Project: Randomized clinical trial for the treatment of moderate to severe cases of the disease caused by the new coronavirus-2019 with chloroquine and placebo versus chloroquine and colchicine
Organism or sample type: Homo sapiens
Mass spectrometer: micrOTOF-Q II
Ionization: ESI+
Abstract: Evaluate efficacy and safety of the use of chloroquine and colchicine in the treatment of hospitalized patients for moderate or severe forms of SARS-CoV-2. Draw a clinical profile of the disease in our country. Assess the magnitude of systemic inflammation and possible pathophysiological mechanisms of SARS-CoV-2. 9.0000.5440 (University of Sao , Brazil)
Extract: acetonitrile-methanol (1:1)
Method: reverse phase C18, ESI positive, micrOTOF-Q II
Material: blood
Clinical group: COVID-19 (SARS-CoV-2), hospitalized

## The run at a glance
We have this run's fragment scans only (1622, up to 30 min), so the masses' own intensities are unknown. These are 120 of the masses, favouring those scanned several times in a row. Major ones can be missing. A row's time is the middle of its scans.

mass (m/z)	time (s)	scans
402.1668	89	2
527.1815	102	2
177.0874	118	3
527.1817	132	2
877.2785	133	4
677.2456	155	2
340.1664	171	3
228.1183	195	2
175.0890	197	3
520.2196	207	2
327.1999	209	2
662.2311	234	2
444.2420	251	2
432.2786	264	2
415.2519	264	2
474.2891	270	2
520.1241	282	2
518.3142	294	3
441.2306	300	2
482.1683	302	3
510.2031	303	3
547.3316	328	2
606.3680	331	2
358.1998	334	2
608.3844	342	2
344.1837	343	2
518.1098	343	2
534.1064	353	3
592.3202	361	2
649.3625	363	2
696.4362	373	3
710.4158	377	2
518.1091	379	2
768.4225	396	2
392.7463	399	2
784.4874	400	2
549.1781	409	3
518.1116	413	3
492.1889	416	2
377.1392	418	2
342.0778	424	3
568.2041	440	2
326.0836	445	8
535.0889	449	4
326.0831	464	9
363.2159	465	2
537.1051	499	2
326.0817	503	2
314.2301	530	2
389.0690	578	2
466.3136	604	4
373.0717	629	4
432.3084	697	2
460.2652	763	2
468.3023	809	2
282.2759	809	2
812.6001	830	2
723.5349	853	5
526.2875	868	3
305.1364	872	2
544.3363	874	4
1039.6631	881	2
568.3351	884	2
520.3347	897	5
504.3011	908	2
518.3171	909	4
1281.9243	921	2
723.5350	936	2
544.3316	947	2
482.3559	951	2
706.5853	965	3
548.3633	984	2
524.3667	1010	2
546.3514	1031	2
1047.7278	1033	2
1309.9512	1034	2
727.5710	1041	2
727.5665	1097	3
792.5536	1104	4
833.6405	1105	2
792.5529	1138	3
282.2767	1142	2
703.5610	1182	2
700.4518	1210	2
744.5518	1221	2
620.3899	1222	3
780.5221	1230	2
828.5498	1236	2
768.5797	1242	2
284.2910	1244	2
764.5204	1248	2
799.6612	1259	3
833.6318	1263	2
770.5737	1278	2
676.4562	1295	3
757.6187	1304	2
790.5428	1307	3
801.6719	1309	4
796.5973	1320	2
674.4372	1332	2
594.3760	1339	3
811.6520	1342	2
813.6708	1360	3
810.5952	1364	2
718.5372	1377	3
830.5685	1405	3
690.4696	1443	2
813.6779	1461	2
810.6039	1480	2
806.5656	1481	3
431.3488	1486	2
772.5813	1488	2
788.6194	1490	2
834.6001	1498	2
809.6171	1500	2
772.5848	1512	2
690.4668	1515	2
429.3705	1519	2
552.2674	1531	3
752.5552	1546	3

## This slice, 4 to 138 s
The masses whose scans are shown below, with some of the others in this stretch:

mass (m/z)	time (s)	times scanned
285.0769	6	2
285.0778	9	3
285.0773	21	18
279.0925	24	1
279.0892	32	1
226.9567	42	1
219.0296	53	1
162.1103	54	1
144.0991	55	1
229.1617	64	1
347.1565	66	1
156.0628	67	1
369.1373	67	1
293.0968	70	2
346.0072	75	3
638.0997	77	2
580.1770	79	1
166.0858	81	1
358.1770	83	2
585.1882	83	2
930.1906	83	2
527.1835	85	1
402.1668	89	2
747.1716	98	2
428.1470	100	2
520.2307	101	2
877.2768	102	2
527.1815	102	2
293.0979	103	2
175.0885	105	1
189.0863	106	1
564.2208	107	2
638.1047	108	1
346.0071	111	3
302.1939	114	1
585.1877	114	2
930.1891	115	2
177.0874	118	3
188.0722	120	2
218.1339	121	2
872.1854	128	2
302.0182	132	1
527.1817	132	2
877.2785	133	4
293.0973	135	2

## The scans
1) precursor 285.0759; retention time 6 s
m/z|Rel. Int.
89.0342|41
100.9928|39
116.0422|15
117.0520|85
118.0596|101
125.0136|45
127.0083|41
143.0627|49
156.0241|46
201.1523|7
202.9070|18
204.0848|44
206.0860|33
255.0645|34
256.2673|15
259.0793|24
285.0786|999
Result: Mass differences fit CH2O to 255.0645.

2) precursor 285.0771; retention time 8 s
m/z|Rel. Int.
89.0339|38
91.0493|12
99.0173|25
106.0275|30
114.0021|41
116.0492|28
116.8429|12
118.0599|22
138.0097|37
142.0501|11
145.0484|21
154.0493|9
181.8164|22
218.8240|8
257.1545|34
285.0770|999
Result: Best ion formula, uncertain: C16H14ClN2O+.

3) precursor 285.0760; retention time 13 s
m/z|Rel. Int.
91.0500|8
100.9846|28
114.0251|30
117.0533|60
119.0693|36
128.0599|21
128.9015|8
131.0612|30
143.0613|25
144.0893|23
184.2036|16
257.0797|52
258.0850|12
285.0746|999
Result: Mass differences fit CO to 257.0797. Low-mass fragments fit 119.0693 C5H11O3+, 117.0533 C5H9O3+.

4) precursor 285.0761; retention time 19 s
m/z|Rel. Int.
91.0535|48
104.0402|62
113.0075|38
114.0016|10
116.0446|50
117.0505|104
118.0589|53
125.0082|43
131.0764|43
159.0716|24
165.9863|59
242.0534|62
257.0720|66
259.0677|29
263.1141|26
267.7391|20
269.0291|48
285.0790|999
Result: Not annotated.

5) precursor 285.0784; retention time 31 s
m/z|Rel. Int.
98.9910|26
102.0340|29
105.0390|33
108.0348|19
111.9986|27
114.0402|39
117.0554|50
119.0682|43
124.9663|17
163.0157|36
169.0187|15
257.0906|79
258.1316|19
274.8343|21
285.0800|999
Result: Low-mass fragments fit 119.0682 C5H11O3+, 102.0340 C7H4N+.

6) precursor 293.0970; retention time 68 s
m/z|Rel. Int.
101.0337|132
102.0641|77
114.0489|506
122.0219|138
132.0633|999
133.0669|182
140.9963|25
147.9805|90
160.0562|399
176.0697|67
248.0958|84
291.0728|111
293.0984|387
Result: Composition C10H17N2O8+; not identified further. A better scan would help confirm this.

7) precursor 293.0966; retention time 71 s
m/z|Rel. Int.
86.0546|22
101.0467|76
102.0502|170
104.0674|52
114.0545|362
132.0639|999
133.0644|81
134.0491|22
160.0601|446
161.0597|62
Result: Likely EDTA, O=C(O)CN(CCN(CC(=O)O)CC(=O)O)CC(=O)O (C10H16N2O8, [M+H]+). Class: Carboxylic acids and derivatives.
Peaks:
160.0601 C6H10NO4+
132.0639 C5H10NO3+
114.0545 C5H8NO2+
Ranked candidates for C10H16N2O8 [M+H]+:
EDTA, O=C(O)CN(CCN(CC(=O)O)CC(=O)O)CC(=O)O 0.89
not listed 0.11

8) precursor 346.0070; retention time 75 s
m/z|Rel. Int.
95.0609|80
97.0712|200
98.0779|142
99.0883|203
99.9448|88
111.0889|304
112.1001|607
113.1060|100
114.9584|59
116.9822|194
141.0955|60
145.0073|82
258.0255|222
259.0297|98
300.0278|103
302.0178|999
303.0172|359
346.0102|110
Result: Mass differences fit CO2 to 302.0178. Low-mass fragments fit 95.0609 C5H7N2+.

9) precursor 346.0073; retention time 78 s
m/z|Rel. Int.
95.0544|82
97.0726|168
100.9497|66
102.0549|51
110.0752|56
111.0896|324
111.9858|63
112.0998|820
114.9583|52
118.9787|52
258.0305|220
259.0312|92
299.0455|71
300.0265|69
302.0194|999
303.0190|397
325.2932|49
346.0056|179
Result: Mass differences fit CO2 to 302.0194. Low-mass fragments fit 102.0549 C4H8NO2+.

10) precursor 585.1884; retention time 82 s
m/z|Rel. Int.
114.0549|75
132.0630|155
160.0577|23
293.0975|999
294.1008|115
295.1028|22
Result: Composition C20H33N4O16+; not identified further. Class: Carboxylic acids and derivatives.
Peaks:
293.0975 C10H17N2O8+
114.0549 C5H8NO2+

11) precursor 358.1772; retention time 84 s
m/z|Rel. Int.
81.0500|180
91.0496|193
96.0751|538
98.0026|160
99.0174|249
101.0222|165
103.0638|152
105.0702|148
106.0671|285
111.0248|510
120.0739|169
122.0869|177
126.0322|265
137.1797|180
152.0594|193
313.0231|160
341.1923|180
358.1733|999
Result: Low-mass fragments fit 105.0702 C8H9+, 99.0174 C3H3N2O2+.

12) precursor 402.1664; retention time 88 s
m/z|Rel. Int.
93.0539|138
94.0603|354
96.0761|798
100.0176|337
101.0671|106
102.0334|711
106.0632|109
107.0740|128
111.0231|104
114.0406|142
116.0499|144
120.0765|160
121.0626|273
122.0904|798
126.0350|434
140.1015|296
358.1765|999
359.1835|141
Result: Mass differences fit CO2 to 358.1765. Low-mass fragments fit 116.0499 C8H6N+, 93.0539 C3H9O3+.

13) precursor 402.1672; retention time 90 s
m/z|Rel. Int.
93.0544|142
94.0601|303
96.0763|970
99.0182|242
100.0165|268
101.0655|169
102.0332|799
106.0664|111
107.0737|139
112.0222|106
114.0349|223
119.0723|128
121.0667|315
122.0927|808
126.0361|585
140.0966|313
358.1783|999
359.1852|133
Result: Mass differences fit CO2 to 358.1783. Low-mass fragments fit 93.0544 C3H9O3+.

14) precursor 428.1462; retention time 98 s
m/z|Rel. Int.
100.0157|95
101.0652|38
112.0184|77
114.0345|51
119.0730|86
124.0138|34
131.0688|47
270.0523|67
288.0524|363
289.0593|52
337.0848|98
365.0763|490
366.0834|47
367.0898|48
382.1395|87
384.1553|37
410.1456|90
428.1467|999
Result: Mass differences fit CH2O2 to 382.1395, C3H9NO2 to 337.0848.

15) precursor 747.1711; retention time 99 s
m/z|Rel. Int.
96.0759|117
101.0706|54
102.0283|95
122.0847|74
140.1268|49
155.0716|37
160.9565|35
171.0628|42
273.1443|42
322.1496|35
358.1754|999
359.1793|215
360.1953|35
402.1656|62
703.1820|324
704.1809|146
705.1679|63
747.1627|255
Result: Mass differences fit CO2 to 703.1820. Low-mass fragments fit 101.0706 C4H9N2O+.

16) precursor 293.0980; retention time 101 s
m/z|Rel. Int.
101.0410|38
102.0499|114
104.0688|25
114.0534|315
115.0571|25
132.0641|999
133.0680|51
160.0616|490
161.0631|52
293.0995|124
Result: Neutral formula C10H16N2O8 ([M+H]+); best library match EDTA, SMILES O=C(O)CN(CCN(CC(=O)O)CC(=O)O)CC(=O)O. Class: Carboxylic acids and derivatives.
Peaks:
293.0995 C10H17N2O8+ (precursor)
160.0616 C6H10NO4+
132.0641 C5H10NO3+
114.0534 C5H8NO2+
104.0688 C4H10NO2+

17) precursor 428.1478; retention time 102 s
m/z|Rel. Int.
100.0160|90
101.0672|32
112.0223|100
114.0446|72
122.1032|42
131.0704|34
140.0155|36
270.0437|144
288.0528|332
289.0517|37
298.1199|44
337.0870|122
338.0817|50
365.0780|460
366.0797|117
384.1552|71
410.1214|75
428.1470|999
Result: Ranked ion formulas (unconfirmed): C18H26N3O7S+ 0.44. Mass differences fit CO2 to 384.1552, C3H9NO2 to 337.0870.

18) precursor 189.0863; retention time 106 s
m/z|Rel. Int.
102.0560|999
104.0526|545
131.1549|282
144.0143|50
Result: Ion C7H13N2O4+, likely [M+H]+ of C7H12N2O4; structure open.
Peaks:
102.0560 C4H8NO2+ loss of C3H5NO2

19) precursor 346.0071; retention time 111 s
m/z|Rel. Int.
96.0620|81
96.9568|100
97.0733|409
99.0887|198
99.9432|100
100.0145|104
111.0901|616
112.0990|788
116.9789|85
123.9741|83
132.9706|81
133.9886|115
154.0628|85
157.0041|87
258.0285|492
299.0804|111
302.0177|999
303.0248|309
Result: Mass differences fit CO2 to 302.0177.

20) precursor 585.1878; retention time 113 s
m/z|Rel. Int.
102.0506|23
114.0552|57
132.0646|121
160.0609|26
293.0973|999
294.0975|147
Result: Composition C20H33N4O16+; not identified further. Class: Carboxylic acids and derivatives.
Peaks:
294.0975 C14H16NO6+
293.0973 C10H17N2O8+
132.0646 C5H10NO3+
114.0552 C5H8NO2+

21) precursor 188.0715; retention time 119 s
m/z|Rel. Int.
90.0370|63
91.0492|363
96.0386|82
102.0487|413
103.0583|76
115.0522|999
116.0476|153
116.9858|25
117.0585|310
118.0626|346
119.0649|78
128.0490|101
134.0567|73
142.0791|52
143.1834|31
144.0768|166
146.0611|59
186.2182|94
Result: Composition C11H10NO2+; not identified further. A better scan would help confirm this.

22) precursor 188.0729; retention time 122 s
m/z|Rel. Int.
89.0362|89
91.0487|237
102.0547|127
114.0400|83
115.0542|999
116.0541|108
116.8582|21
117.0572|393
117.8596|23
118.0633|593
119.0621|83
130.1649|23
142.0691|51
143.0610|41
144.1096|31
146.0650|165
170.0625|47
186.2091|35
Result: Low-mass fragments fit 102.0547 C4H8NO2+.

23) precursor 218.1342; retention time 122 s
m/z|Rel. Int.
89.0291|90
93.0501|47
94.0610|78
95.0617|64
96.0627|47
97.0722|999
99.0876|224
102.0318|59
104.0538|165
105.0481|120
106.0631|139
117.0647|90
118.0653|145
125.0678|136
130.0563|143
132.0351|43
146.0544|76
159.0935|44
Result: No annotation.

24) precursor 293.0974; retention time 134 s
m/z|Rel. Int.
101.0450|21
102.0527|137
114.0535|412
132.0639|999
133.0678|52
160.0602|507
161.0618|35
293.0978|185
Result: Neutral formula C10H16N2O8 ([M+H]+); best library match EDTA, SMILES O=C(O)CN(CCN(CC(=O)O)CC(=O)O)CC(=O)O. Belongs to Carboxylic acids and derivatives.
Peaks:
293.0978 C10H17N2O8+ (precursor)
160.0602 C6H10NO4+
132.0639 C5H10NO3+
114.0535 C5H8NO2+

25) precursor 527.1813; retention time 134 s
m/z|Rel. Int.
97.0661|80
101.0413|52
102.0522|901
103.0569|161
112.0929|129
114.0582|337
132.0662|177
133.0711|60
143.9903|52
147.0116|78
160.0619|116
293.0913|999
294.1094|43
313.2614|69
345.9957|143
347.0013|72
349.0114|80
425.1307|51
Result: Low-mass fragments fit 97.0661 C6H9O+.

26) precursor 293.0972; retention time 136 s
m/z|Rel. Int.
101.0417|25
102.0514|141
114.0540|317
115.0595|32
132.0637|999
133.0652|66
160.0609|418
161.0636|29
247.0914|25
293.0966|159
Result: Level 2: EDTA | C10H16N2O8 | [M+H]+ | O=C(O)CN(CCN(CC(=O)O)CC(=O)O)CC(=O)O. (Carboxylic acids and derivatives).
Peaks:
293.0966 C10H17N2O8+ (precursor)
247.0914 C9H15N2O6+ loss of CH2O2
160.0609 C6H10NO4+
132.0637 C5H10NO3+
114.0540 C5H8NO2+

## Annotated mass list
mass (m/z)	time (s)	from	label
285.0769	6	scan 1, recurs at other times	unknown (perhaps background, or a peak's tail)
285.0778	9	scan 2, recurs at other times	tentatively C16H14ClN2O+ (perhaps background, or a peak's tail)
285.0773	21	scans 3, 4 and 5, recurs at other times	unknown (perhaps background, or a peak's tail)
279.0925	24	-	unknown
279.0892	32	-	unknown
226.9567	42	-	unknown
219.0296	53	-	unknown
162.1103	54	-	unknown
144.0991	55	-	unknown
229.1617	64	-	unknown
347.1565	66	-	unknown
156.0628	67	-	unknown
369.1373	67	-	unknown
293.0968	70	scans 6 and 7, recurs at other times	likely EDTA, C10H16N2O8 [M+H]+, usually a lab contaminant (perhaps background, or a peak's tail)
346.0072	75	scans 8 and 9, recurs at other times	unknown (perhaps background, or a peak's tail)
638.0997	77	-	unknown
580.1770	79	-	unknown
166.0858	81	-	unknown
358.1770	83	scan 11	unknown
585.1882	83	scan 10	C20H33N4O16+
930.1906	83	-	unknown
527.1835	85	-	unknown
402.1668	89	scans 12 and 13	unknown
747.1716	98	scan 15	unknown
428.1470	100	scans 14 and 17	unknown
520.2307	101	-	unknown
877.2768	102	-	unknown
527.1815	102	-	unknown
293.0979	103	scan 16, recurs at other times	putatively EDTA, C10H16N2O8 [M+H]+, usually a lab contaminant (perhaps background, or a peak's tail)
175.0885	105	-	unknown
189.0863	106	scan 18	probably C7H12N2O4 [M+H]+
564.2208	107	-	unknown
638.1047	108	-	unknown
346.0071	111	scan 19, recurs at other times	unknown (perhaps background, or a peak's tail)
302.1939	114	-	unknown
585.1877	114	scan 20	C20H33N4O16+
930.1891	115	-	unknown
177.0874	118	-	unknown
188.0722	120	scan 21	probably C11H10NO2+
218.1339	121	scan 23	unknown
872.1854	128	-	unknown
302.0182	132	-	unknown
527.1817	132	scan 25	unknown
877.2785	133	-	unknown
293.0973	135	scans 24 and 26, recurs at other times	putatively EDTA, C10H16N2O8 [M+H]+, usually a lab contaminant (perhaps background, or a peak's tail)